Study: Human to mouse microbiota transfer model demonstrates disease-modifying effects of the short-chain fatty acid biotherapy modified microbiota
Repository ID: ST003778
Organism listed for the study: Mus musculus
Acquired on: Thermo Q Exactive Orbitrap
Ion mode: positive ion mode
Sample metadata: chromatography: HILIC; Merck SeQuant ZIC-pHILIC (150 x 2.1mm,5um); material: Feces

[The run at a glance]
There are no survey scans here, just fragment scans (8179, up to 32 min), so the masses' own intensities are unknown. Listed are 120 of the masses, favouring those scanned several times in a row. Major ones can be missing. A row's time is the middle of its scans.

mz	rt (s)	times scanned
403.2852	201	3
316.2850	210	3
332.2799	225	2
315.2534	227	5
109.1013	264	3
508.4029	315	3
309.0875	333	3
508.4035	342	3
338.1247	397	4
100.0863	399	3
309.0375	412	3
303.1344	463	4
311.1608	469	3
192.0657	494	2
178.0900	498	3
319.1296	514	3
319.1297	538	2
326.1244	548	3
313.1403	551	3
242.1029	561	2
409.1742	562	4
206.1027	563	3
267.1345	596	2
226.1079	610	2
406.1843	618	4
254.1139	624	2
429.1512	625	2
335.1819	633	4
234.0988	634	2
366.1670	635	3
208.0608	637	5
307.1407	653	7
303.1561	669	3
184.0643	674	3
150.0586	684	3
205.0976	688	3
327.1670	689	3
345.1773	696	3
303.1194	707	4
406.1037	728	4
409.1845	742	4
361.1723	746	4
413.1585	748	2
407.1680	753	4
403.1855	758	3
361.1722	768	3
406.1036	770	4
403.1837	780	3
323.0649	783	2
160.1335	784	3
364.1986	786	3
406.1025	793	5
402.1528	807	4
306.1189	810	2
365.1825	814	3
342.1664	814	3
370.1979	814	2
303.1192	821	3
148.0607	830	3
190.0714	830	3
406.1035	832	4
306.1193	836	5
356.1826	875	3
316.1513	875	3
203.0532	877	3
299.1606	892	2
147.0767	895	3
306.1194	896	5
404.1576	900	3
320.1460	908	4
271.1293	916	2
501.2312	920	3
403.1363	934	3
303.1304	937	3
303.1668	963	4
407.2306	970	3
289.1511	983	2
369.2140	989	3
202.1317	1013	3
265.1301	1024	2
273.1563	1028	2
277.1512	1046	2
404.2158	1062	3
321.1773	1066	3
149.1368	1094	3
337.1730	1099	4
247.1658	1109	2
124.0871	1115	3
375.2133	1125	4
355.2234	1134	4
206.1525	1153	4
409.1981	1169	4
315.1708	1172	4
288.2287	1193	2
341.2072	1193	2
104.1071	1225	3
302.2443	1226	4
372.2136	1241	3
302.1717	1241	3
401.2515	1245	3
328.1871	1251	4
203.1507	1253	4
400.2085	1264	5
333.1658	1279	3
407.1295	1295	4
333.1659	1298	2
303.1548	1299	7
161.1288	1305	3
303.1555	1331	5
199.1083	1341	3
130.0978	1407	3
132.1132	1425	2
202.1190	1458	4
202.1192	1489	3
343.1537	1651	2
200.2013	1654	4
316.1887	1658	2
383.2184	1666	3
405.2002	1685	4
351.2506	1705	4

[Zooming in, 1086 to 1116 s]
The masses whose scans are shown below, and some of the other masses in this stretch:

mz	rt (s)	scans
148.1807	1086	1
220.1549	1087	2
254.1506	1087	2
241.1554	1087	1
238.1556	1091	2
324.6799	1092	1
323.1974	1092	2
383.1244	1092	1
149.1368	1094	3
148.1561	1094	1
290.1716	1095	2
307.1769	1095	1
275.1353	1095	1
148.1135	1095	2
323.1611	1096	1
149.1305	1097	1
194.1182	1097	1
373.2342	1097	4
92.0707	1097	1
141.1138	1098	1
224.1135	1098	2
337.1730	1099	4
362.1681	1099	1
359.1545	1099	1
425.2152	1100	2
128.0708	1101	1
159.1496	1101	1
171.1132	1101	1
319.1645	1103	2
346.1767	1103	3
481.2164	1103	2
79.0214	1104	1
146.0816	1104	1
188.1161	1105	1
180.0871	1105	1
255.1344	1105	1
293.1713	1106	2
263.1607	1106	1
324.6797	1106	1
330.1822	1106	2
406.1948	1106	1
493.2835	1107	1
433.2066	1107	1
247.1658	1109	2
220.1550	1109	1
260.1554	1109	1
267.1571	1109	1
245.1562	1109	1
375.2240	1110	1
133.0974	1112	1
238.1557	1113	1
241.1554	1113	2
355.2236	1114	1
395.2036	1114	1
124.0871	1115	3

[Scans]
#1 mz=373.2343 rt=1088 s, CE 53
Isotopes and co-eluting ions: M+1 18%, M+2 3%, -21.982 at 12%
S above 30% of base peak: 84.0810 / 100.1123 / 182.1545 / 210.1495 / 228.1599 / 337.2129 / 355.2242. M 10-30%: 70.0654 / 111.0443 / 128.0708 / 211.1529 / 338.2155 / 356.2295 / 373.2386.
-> C18H33N2O6+; most likely C18H32N2O6 as [M+H]+. No structure assigned. (p = 0.80).
Candidates for C18H32N2O6 [M+H]+, with the chance of each: O=C(O)CCCCC(=O)NCCCCCCNC(=O)CCCCC(=O)O (0.26); none of these (0.74)
Annotated peaks: 70.0654 C4H8N+; 84.0810 C5H10N+; 100.1123 C6H14N+; 111.0443 C6H7O2+; 128.0708 C6H10NO2+; 182.1545 C11H20NO+; 210.1495 C12H20NO2+; 228.1599 C12H22NO3+; 337.2129 C18H29N2O4+; 355.2242 C18H31N2O5+

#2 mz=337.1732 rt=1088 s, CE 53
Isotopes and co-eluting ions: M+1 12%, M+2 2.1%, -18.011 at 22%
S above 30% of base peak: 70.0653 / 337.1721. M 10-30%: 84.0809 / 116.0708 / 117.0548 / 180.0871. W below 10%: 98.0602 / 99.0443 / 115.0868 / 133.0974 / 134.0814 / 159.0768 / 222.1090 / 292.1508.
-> Tentative formulas, best first: C12H25N4O7+, score 0.58. The first would be C12H24N4O7 as [M+H]+. Under C12H25N4O7+: assigned ions: 292.1508 C11H22N3O6+, 222.1090 C7H16N3O5+, 180.0871 C6H14NO5+, 159.0768 C6H11N2O3+, 134.0814 C5H12NO3+, 133.0974 C5H13N2O2+, 117.0548 C5H9O3+, 116.0708 C5H10NO2+, 115.0868 C5H11N2O+, 99.0443 C5H7O2+, 98.0602 C5H8NO+, 84.0809 C5H10N+, 70.0653 C4H8N+. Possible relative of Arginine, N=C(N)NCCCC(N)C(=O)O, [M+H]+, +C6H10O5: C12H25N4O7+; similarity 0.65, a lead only.

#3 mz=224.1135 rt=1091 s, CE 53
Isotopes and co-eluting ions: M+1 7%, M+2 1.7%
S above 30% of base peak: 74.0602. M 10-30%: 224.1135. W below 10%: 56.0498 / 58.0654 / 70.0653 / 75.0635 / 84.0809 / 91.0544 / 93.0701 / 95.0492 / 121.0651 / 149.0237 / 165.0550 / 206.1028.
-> Ion formula probably C8H18NO6+. This spectrum alone may not be enough to confirm it. (p = 0.68).
Annotated peaks: 56.0498 C3H6N+; 74.0602 C3H8NO+; 224.1135 precursor

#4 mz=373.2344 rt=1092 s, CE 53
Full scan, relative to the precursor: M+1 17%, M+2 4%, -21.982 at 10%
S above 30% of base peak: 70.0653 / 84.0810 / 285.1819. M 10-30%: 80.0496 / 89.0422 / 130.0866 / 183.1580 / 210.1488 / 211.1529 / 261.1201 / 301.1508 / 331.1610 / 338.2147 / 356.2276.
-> C18H33N2O6+; most likely C18H32N2O6 as [M+H]+. No structure assigned. A better scan would help confirm this. (p = 0.75).
Candidates for C18H32N2O6 [M+H]+, with the chance of each: O=C(O)CCCCC(=O)NCCCCCCNC(=O)CCCCC(=O)O (0.31); none of these (0.69)
Annotated peaks: 70.0653 C4H8N+; 80.0496 C5H6N+; 84.0810 C5H10N+; 130.0866 C6H12NO2+; 210.1488 C12H20NO2+; 285.1819 C14H25N2O4+

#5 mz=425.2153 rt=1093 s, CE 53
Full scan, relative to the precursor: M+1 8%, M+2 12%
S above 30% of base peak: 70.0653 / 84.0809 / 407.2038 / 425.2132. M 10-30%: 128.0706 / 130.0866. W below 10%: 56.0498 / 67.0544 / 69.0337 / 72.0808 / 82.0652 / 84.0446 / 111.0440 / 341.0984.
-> Ion formula probably C18H29N6O6+. This spectrum alone may not be enough to confirm it. (p = 0.59).
Candidates for C18H28N6O6 [M+H]+, with the chance of each: Ser-Arg-Tyr, NC(N)=NCCCC(NC(=O)C(N)CO)C(=O)NC(Cc1ccc(O)cc1)C(=O)O (0.22); none of these (0.78)
Annotated peaks: 56.0498 C3H6N+; 67.0544 C5H7+; 69.0337 C4H5O+; 70.0653 C4H8N+; 72.0808 C4H10N+; 82.0652 C5H8N+; 84.0446 C4H6NO+; 84.0809 C5H10N+; 111.0440 C6H7O2+; 128.0706 C6H10NO2+; 130.0866 C6H12NO2+; 407.2038 C18H27N6O5+; 425.2132 precursor

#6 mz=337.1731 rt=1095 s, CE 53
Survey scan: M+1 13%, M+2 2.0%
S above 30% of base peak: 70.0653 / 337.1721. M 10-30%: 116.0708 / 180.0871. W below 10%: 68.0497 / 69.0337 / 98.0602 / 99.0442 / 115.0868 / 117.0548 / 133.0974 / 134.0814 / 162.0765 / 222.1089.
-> Tentative formulas, best first: C12H25N4O7+, score 0.60. The first would be C12H24N4O7 as [M+H]+. Under C12H25N4O7+: peaks explained: 222.1089 C7H16N3O5+, 180.0871 C6H14NO5+, 162.0765 C6H12NO4+, 134.0814 C5H12NO3+, 133.0974 C5H13N2O2+, 117.0548 C5H9O3+, 116.0708 C5H10NO2+, 115.0868 C5H11N2O+, 99.0442 C5H7O2+, 98.0602 C5H8NO+, 70.0653 C4H8N+, 69.0337 C4H5O+, 68.0497 C4H6N+. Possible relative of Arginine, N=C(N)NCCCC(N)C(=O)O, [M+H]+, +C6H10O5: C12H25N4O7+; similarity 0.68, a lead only.

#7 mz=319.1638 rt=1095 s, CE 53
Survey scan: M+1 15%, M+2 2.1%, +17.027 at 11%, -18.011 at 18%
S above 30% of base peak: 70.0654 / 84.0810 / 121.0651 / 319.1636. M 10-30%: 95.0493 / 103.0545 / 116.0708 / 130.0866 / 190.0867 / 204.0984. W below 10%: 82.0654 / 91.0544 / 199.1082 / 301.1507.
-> Low-mass fragments fit 130.0866 C6H12NO2+, 121.0651 C8H9O+, 116.0708 C5H10NO2+, 103.0545 C8H7+, 95.0493 C6H7O+, 91.0544 C7H7+, 84.0810 C5H10N+, 82.0654 C5H8N+, 70.0654 C4H8N+. Commonly read as 84.0810 (lysine or pipecolate immonium), 70.0654 (proline immonium), though other structures fit.

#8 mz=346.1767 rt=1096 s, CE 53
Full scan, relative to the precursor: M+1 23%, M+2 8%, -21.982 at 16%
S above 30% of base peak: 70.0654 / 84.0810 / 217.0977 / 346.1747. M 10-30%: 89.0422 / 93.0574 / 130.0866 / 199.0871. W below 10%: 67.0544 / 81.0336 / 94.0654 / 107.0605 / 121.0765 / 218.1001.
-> Tentative formulas, best first: C18H24N3O4+, score 0.76. The first would be C18H23N3O4 as [M+H]+. Under C18H24N3O4+: peaks explained: 217.0977 C12H13N2O2+, 199.0871 C12H11N2O+, 130.0866 C6H12NO2+, 121.0765 C7H9N2+, 107.0605 C6H7N2+, 94.0654 C6H8N+, 84.0810 C5H10N+, 81.0336 C5H5O+, 70.0654 C4H8N+, 67.0544 C5H7+.

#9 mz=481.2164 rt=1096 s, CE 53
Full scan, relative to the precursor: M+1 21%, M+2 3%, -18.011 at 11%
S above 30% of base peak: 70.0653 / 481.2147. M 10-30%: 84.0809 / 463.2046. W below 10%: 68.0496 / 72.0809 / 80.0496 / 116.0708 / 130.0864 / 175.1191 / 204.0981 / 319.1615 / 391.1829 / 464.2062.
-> Low-mass fragments fit 130.0864 C6H12NO2+, 116.0708 C5H10NO2+, 84.0809 C5H10N+, 80.0496 C5H6N+, 72.0809 C4H10N+, 70.0653 C4H8N+, 68.0496 C4H6N+. Commonly read as 84.0809 (lysine or pipecolate immonium), 70.0653 (proline immonium), though other structures fit.

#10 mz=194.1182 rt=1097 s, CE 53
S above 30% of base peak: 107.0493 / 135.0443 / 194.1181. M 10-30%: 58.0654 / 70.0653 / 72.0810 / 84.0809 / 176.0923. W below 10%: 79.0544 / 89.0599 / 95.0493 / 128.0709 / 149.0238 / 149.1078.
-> Composition C11H16NO2+; not identified further. (p = 0.98).
Annotated peaks: 58.0654 C3H8N+; 70.0653 C4H8N+; 72.0810 C4H10N+; 79.0544 C6H7+; 84.0809 C5H10N+; 95.0493 C6H7O+; 107.0493 C7H7O+; 128.0709 C6H10NO2+; 135.0443 C8H7O2+; 194.1181 precursor

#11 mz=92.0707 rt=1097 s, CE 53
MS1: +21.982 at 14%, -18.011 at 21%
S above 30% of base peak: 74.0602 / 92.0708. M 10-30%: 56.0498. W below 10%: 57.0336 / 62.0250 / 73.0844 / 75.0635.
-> C3H10NO2+; most likely C3H9NO2 as [M+H]+. No structure assigned. (p = 0.99). Likely class: Organooxygen compounds.
Candidates for C3H9NO2 [M+H]+, with the chance of each: Serinol, NC(CO)CO (0.45); 3-aminopropane-1,2-diol, NCC(O)CO (0.21); none of these (0.34)
Annotated peaks: 56.0498 C3H6N+; 74.0602 C3H8NO+; 92.0708 precursor

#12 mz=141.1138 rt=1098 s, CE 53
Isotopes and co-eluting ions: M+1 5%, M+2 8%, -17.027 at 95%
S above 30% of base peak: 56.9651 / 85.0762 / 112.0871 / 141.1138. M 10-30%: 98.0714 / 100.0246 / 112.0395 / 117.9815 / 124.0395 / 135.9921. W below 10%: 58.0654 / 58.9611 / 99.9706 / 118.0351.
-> C6H13N4+; most likely C6H12N4 as [M+H]+. No structure assigned.

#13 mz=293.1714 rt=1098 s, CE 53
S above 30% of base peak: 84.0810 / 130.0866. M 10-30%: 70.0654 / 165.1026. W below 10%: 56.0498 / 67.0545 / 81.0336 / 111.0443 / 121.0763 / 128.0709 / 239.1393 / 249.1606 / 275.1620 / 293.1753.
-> C12H25N2O6+; most likely C12H24N2O6 as [M+H]+. No structure assigned. (p = 0.97). Likely class: Carboxylic acids and derivatives.
Annotated peaks: 56.0498 C3H6N+; 67.0545 C5H7+; 70.0654 C4H8N+; 84.0810 C5H10N+; 130.0866 C6H12NO2+; 165.1026 C9H13N2O+

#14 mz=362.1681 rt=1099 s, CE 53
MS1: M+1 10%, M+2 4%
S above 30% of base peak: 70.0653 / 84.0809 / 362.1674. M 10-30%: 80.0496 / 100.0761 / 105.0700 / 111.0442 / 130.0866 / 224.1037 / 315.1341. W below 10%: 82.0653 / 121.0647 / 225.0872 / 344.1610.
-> Ion formula probably C16H25N3NaO5+. This ion alone may not settle the call. (p = 0.55).
Annotated peaks: 70.0653 C4H8N+; 80.0496 C5H6N+; 82.0653 C5H8N+; 84.0809 C5H10N+; 100.0761 C5H10NO+; 105.0700 C8H9+; 111.0442 C6H7O2+; 121.0647 C8H9O+; 130.0866 C6H12NO2+; 224.1037 C10H14N3O3+; 225.0872 C10H13N2O4+; 362.1674 precursor

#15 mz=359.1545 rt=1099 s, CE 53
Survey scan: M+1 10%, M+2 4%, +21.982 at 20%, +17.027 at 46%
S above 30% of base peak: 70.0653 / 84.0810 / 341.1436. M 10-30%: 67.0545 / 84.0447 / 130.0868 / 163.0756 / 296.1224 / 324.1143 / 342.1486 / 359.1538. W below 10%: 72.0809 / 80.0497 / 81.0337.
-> Neutral losses: H2O to 341.1436. Low-mass fragments fit 130.0868 C6H12NO2+, 84.0810 C5H10N+, 84.0447 C4H6NO+, 81.0337 C5H5O+, 80.0497 C5H6N+, 72.0809 C4H10N+, 70.0653 C4H8N+, 67.0545 C5H7+. Commonly read as 84.0810 (lysine or pipecolate immonium), 70.0653 (proline immonium), though other structures fit.

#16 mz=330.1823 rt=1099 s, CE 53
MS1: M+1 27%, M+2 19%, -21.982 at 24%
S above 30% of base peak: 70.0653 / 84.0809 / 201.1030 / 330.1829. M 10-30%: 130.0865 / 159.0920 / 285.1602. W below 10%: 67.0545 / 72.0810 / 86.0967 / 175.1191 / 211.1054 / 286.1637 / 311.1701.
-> Neutral losses: CH3NO to 285.1602. Low-mass fragments fit 159.0920 C10H11N2+, 130.0865 C6H12NO2+, 86.0967 C5H12N+, 84.0809 C5H10N+, 72.0810 C4H10N+, 70.0653 C4H8N+, 67.0545 C5H7+. Commonly read as 84.0809 (lysine or pipecolate immonium), 70.0653 (proline immonium), though other structures fit. Tentative formulas, best first: C18H24N3O3+, score 0.31.

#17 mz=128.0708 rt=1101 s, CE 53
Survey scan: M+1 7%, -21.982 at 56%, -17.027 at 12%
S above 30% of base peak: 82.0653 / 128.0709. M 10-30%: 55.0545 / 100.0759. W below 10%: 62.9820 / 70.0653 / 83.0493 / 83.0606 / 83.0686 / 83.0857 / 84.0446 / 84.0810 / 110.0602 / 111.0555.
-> Composition C6H10NO2+; not identified further. (p = 1.00).
Annotated peaks: 55.0545 C4H7+; 70.0653 C4H8N+; 82.0653 C5H8N+; 84.0810 C5H10N+; 100.0759 C5H10NO+; 128.0709 precursor

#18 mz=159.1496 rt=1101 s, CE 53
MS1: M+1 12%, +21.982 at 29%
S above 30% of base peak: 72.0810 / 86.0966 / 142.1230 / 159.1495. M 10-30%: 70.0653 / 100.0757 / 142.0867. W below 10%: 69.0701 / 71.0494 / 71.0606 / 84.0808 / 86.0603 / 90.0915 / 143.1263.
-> C8H19N2O+; most likely C8H18N2O as [M+H]+. No structure assigned. (p = 0.94). Likely class: Carboximidic acids and derivatives.
Candidates for C8H18N2O [M+H]+, with the chance of each: CCC=C(O)NCCCCN (in silico) (0.12); none of these (0.88)
Annotated peaks: 69.0701 C5H9+; 70.0653 C4H8N+; 71.0494 C4H7O+; 71.0606 C3H7N2+; 72.0810 C4H10N+; 84.0808 C5H10N+; 86.0603 C4H8NO+; 86.0966 C5H12N+; 90.0915 C4H12NO+; 100.0757 C5H10NO+; 142.1230 C8H16NO+; 159.1495 precursor

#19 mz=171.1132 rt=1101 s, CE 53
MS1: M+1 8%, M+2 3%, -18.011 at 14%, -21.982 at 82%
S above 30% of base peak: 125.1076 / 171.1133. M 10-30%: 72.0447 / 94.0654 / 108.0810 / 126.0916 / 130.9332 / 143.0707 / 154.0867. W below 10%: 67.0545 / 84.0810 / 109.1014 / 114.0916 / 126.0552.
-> Composition C8H15N2O2+; not identified further. (p = 1.00).
Annotated peaks: 67.0545 C5H7+; 72.0447 C3H6NO+; 84.0810 C5H10N+; 94.0654 C6H8N+; 108.0810 C7H10N+; 114.0916 C6H12NO+; 125.1076 C7H13N2+; 126.0552 C6H8NO2+; 126.0916 C7H12NO+; 154.0867 C8H12NO2+; 171.1133 precursor

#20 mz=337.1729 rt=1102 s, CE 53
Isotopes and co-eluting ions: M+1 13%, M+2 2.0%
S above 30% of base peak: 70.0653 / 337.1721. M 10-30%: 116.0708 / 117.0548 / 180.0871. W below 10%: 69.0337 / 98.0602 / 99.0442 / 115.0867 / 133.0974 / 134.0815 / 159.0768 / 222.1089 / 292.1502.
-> Tentative formulas, best first: C12H25N4O7+, score 0.75. The first would be C12H24N4O7 as [M+H]+. Under C12H25N4O7+: assigned product ions: 292.1502 C11H22N3O6+, 222.1089 C7H16N3O5+, 180.0871 C6H14NO5+, 159.0768 C6H11N2O3+, 134.0815 C5H12NO3+, 133.0974 C5H13N2O2+, 117.0548 C5H9O3+, 116.0708 C5H10NO2+, 115.0867 C5H11N2O+, 99.0442 C5H7O2+, 98.0602 C5H8NO+, 70.0653 C4H8N+, 69.0337 C4H5O+. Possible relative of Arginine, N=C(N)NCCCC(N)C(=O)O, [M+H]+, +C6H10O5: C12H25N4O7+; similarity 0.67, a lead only.

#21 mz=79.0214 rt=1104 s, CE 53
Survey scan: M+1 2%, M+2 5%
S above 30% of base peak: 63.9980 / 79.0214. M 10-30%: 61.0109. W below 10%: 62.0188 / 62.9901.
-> C2H6OS, seen as [M+H]+; assigned to Dimethyl sulfoxide, C[S+](C)[O-]. (p = 0.90).
Candidates for C2H6OS [M+H]+, with the chance of each: Dimethyl sulfoxide, C[S+](C)[O-] (0.90); none of these (0.10)
Annotated peaks: 61.0109 C2H5S+; 79.0214 precursor

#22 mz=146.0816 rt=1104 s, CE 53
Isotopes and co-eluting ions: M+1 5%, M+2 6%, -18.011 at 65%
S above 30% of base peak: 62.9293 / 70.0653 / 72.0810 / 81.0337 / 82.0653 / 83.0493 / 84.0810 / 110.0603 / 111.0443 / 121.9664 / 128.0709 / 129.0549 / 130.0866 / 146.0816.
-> Ion formula probably C6H12NO3+. (p = 0.81).
Annotated peaks: 70.0653 C4H8N+; 72.0810 C4H10N+; 81.0337 C5H5O+; 82.0653 C5H8N+; 83.0493 C5H7O+; 84.0810 C5H10N+; 110.0603 C6H8NO+; 111.0443 C6H7O2+; 128.0709 C6H10NO2+; 129.0549 C6H9O3+; 146.0816 precursor

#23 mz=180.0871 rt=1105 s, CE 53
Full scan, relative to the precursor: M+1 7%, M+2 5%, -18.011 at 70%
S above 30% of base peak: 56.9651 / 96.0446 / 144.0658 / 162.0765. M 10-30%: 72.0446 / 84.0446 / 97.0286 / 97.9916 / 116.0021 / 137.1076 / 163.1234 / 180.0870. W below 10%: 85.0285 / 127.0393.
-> C6H14NO5+; most likely C6H13NO5 as [M+H]+. No structure assigned. (p = 0.98).
Candidates for C6H13NO5 [M+H]+, with the chance of each: Glucosamine, NC1C(O)OC(CO)C(O)C1O (0.07); 3-amino-3-deoxy-glucopyranose, NC1C(O)C(O)OC(CO)C1O (0.07); 6-iminohexane-1,2,3,4,5-pentol, N=CC(O)C(O)C(O)C(O)CO (0.07); 2-amino-3,4,5,6-tetrahydroxyhexanal, NC(C=O)C(O)C(O)C(O)CO (0.05); none of these (0.74)
Annotated peaks: 72.0446 C3H6NO+; 84.0446 C4H6NO+; 85.0285 C4H5O2+; 96.0446 C5H6NO+; 97.0286 C5H5O2+; 127.0393 C6H7O3+; 144.0658 C6H10NO3+; 162.0765 C6H12NO4+; 180.0870 precursor

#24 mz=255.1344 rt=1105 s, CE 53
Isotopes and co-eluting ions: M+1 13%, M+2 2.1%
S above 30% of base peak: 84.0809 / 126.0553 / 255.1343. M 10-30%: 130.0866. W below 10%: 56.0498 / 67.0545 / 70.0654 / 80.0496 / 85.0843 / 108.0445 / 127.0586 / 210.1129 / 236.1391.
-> Composition C12H19N2O4+; not identified further. (p = 1.00). Likely class: Carboxylic acids and derivatives.
Annotated peaks: 56.0498 C3H6N+; 67.0545 C5H7+; 84.0809 C5H10N+; 126.0553 C6H8NO2+; 130.0866 C6H12NO2+; 210.1129 C11H16NO3+; 255.1343 precursor

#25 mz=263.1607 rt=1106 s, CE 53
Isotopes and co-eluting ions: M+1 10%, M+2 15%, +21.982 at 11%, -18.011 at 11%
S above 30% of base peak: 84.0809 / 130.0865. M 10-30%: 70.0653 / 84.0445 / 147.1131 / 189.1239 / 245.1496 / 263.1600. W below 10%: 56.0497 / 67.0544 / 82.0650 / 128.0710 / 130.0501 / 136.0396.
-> C11H23N2O5+; most likely C11H22N2O5 as [M+H]+. No structure assigned. (p = 0.94). Likely class: Carboxylic acids and derivatives.
Annotated peaks: 56.0497 C3H6N+; 67.0544 C5H7+; 70.0653 C4H8N+; 82.0650 C5H8N+; 84.0445 C4H6NO+; 84.0809 C5H10N+; 128.0710 C6H10NO2+; 130.0501 C5H8NO3+; 130.0865 C6H12NO2+; 136.0396 C7H6NO2+; 147.1131 C6H15N2O2+; 189.1239 C8H17N2O3+; 245.1496 C11H21N2O4+; 263.1600 precursor

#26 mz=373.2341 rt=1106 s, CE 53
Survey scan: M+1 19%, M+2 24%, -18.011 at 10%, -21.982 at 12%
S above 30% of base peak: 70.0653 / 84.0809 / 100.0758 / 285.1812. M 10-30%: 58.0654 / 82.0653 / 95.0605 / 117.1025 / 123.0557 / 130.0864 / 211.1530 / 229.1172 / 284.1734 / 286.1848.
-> C18H33N2O6+; most likely C18H32N2O6 as [M+H]+. No structure assigned. A better scan would help confirm this. (p = 0.75).
Candidates for C18H32N2O6 [M+H]+, with the chance of each: O=C(O)CCCCC(=O)NCCCCCCNC(=O)CCCCC(=O)O (0.31); none of these (0.69)
Annotated peaks: 58.0654 C3H8N+; 70.0653 C4H8N+; 82.0653 C5H8N+; 84.0809 C5H10N+; 95.0605 C5H7N2+; 100.0758 C5H10NO+; 117.1025 C5H13N2O+; 123.0557 C6H7N2O+; 130.0864 C6H12NO2+; 284.1734 C14H24N2O4+•; 285.1812 C14H25N2O4+

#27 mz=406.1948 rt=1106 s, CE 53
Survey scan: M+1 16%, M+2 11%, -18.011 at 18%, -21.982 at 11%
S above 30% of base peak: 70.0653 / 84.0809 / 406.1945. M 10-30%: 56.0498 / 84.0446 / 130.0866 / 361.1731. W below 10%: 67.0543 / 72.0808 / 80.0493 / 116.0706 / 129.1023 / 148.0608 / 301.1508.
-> Neutral losses: CH3NO to 361.1731. Low-mass fragments fit 148.0608 C5H10NO4+, 130.0866 C6H12NO2+, 129.1023 C6H13N2O+, 116.0706 C5H10NO2+, 84.0809 C5H10N+, 84.0446 C4H6NO+, 80.0493 C5H6N+, 72.0808 C4H10N+, 70.0653 C4H8N+, 67.0543 C5H7+, 56.0498 C3H6N+. Commonly read as 84.0809 (lysine or pipecolate immonium), 84.0446 (glutamate or glutamine fragment), 70.0653 (proline immonium), though other structures fit. Tentative formulas, best first: C15H28N5O8+, score 0.12.

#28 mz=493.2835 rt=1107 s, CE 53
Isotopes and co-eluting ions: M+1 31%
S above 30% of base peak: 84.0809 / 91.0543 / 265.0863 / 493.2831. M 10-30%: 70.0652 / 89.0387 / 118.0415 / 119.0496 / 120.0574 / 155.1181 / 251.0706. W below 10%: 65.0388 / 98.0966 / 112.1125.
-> C28H37N4O4+; most likely C28H36N4O4 as [M+H]+. No structure assigned. (p = 0.94).
Candidates for C28H36N4O4 [M+H]+, with the chance of each: O=C1C2c3cc(ccc3OC2c2ccc(O)cc2)C2CC(O)=NCCCN1CCCCNCCCN2 (0.10); O=C1CC2NCCCNCCCCN(CCCN1)C(=O)C=Cc1ccc(O)c(c1)Oc1ccc2cc1 (0.04); none of these (0.86)
Annotated peaks: 65.0388 C5H5+; 70.0652 C4H8N+; 84.0809 C5H10N+; 89.0387 C7H5+; 91.0543 C7H7+; 98.0966 C6H12N+; 112.1125 C7H14N+; 118.0415 C8H6O+•; 119.0496 C8H7O+; 120.0574 C8H8O+•; 155.1181 C8H15N2O+; 251.0706 C16H11O3+; 265.0863 C17H13O3+; 493.2831 precursor

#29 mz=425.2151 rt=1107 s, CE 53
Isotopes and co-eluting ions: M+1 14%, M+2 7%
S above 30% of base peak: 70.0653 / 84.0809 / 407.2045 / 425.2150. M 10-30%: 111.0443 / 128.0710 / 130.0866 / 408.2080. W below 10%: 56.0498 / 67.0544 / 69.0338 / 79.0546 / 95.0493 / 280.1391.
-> Ion formula probably C18H29N6O6+. This spectrum alone may not be enough to confirm it. (p = 0.59).
Candidates for C18H28N6O6 [M+H]+, with the chance of each: Ser-Arg-Tyr, NC(N)=NCCCC(NC(=O)C(N)CO)C(=O)NC(Cc1ccc(O)cc1)C(=O)O (0.22); none of these (0.78)
Annotated peaks: 56.0498 C3H6N+; 67.0544 C5H7+; 69.0338 C4H5O+; 70.0653 C4H8N+; 79.0546 C6H7+; 84.0809 C5H10N+; 95.0493 C6H7O+; 111.0443 C6H7O2+; 128.0710 C6H10NO2+; 130.0866 C6H12NO2+; 407.2045 C18H27N6O5+; 425.2150 precursor

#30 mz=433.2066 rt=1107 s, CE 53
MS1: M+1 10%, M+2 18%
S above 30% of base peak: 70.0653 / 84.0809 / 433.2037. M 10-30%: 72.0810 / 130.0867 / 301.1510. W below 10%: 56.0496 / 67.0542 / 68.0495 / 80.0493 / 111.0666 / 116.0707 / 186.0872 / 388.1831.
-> Low-mass fragments fit 130.0867 C6H12NO2+, 116.0707 C5H10NO2+, 111.0666 C4H7N4+, 84.0809 C5H10N+, 80.0493 C5H6N+, 72.0810 C4H10N+, 70.0653 C4H8N+, 68.0495 C4H6N+, 67.0542 C5H7+, 56.0496 C3H6N+. Commonly read as 84.0809 (lysine or pipecolate immonium), 70.0653 (proline immonium), though other structures fit. Tentative formulas, best first: C19H30N4NaO6+, score 0.39.

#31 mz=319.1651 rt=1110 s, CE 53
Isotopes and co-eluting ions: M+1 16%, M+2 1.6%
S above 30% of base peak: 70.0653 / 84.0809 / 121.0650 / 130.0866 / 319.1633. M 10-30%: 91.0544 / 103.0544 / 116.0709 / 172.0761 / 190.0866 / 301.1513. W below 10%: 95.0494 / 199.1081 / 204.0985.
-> Tentative formulas, best first: C17H23N2O4+, score 0.86. The first would be C17H22N2O4 as [M+H]+. Under C17H23N2O4+: peaks explained: 199.1081 C9H15N2O3+, 190.0866 C11H12NO2+, 172.0761 C11H10NO+, 130.0866 C6H12NO2+, 121.0650 C8H9O+, 116.0709 C5H10NO2+, 103.0544 C8H7+, 95.0494 C6H7O+, 91.0544 C7H7+, 84.0809 C5H10N+, 70.0653 C4H8N+.

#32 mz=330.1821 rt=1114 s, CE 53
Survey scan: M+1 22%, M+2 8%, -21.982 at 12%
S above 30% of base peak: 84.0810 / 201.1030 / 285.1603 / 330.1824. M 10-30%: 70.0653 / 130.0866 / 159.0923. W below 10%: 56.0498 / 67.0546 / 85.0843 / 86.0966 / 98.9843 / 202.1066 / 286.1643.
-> Neutral losses: CH3NO to 285.1603. Tentative formulas, best first: C18H24N3O3+, score 0.66. The first would be C18H23N3O3 as [M+H]+. Under C18H24N3O3+: assigned ions: 285.1603 C17H21N2O2+, 201.1030 C12H13N2O+, 159.0923 C10H11N2+, 130.0866 C6H12NO2+, 86.0966 C5H12N+, 84.0810 C5H10N+, 70.0653 C4H8N+, 67.0546 C5H7+, 56.0498 C3H6N+.

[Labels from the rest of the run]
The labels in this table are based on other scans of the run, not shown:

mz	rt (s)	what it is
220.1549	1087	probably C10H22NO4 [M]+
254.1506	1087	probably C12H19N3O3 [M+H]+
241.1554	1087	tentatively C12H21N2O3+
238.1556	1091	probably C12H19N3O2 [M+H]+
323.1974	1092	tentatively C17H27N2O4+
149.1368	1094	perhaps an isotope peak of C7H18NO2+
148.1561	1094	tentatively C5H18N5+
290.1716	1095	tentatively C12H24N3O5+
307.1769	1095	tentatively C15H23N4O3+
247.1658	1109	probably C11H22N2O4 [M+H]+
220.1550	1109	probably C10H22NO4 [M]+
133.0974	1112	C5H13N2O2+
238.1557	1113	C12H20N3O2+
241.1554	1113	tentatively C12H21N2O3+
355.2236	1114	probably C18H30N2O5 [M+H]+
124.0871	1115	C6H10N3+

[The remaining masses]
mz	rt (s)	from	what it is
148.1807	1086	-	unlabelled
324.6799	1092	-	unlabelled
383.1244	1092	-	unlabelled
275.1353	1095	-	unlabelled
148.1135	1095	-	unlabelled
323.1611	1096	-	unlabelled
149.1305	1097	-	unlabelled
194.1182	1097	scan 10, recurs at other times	C11H16NO2+ (perhaps background, or a peak's tail)
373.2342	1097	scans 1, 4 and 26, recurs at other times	probably C18H32N2O6 [M+H]+ (perhaps background, or a peak's tail)
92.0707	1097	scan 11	probably C3H9NO2 [M+H]+
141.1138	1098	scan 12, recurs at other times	probably C6H12N4 [M+H]+ (perhaps background, or a peak's tail)
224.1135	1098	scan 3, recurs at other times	tentatively C8H18NO6+ (perhaps background, or a peak's tail)
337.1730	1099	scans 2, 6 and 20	unlabelled
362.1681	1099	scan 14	tentatively C16H25N3NaO5+
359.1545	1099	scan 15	unlabelled
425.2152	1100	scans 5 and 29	tentatively C18H29N6O6+
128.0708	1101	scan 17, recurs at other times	C6H10NO2+ (perhaps background, or a peak's tail)
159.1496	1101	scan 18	probably C8H18N2O [M+H]+
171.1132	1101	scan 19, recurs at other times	C8H15N2O2+ (perhaps background, or a peak's tail)
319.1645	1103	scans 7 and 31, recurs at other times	unlabelled (perhaps background, or a peak's tail)
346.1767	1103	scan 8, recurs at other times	unlabelled (perhaps background, or a peak's tail)
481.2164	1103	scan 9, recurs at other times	unlabelled (perhaps background, or a peak's tail)
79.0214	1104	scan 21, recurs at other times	Dimethyl sulfoxide, C2H6OS [M+H]+, usually a lab contaminant (perhaps background, or a peak's tail)
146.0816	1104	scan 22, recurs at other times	tentatively C6H12NO3+ (perhaps background, or a peak's tail)
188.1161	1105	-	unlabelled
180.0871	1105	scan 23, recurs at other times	probably C6H13NO5 [M+H]+ (perhaps background, or a peak's tail)
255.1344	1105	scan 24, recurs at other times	C12H19N2O4+ (perhaps background, or a peak's tail)
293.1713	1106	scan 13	probably C12H24N2O6 [M+H]+
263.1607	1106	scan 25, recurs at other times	probably C11H22N2O5 [M+H]+ (perhaps background, or a peak's tail)
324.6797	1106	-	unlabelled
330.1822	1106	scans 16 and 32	unlabelled
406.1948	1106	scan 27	unlabelled
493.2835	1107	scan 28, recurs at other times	probably C28H36N4O4 [M+H]+ (perhaps background, or a peak's tail)
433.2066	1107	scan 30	unlabelled
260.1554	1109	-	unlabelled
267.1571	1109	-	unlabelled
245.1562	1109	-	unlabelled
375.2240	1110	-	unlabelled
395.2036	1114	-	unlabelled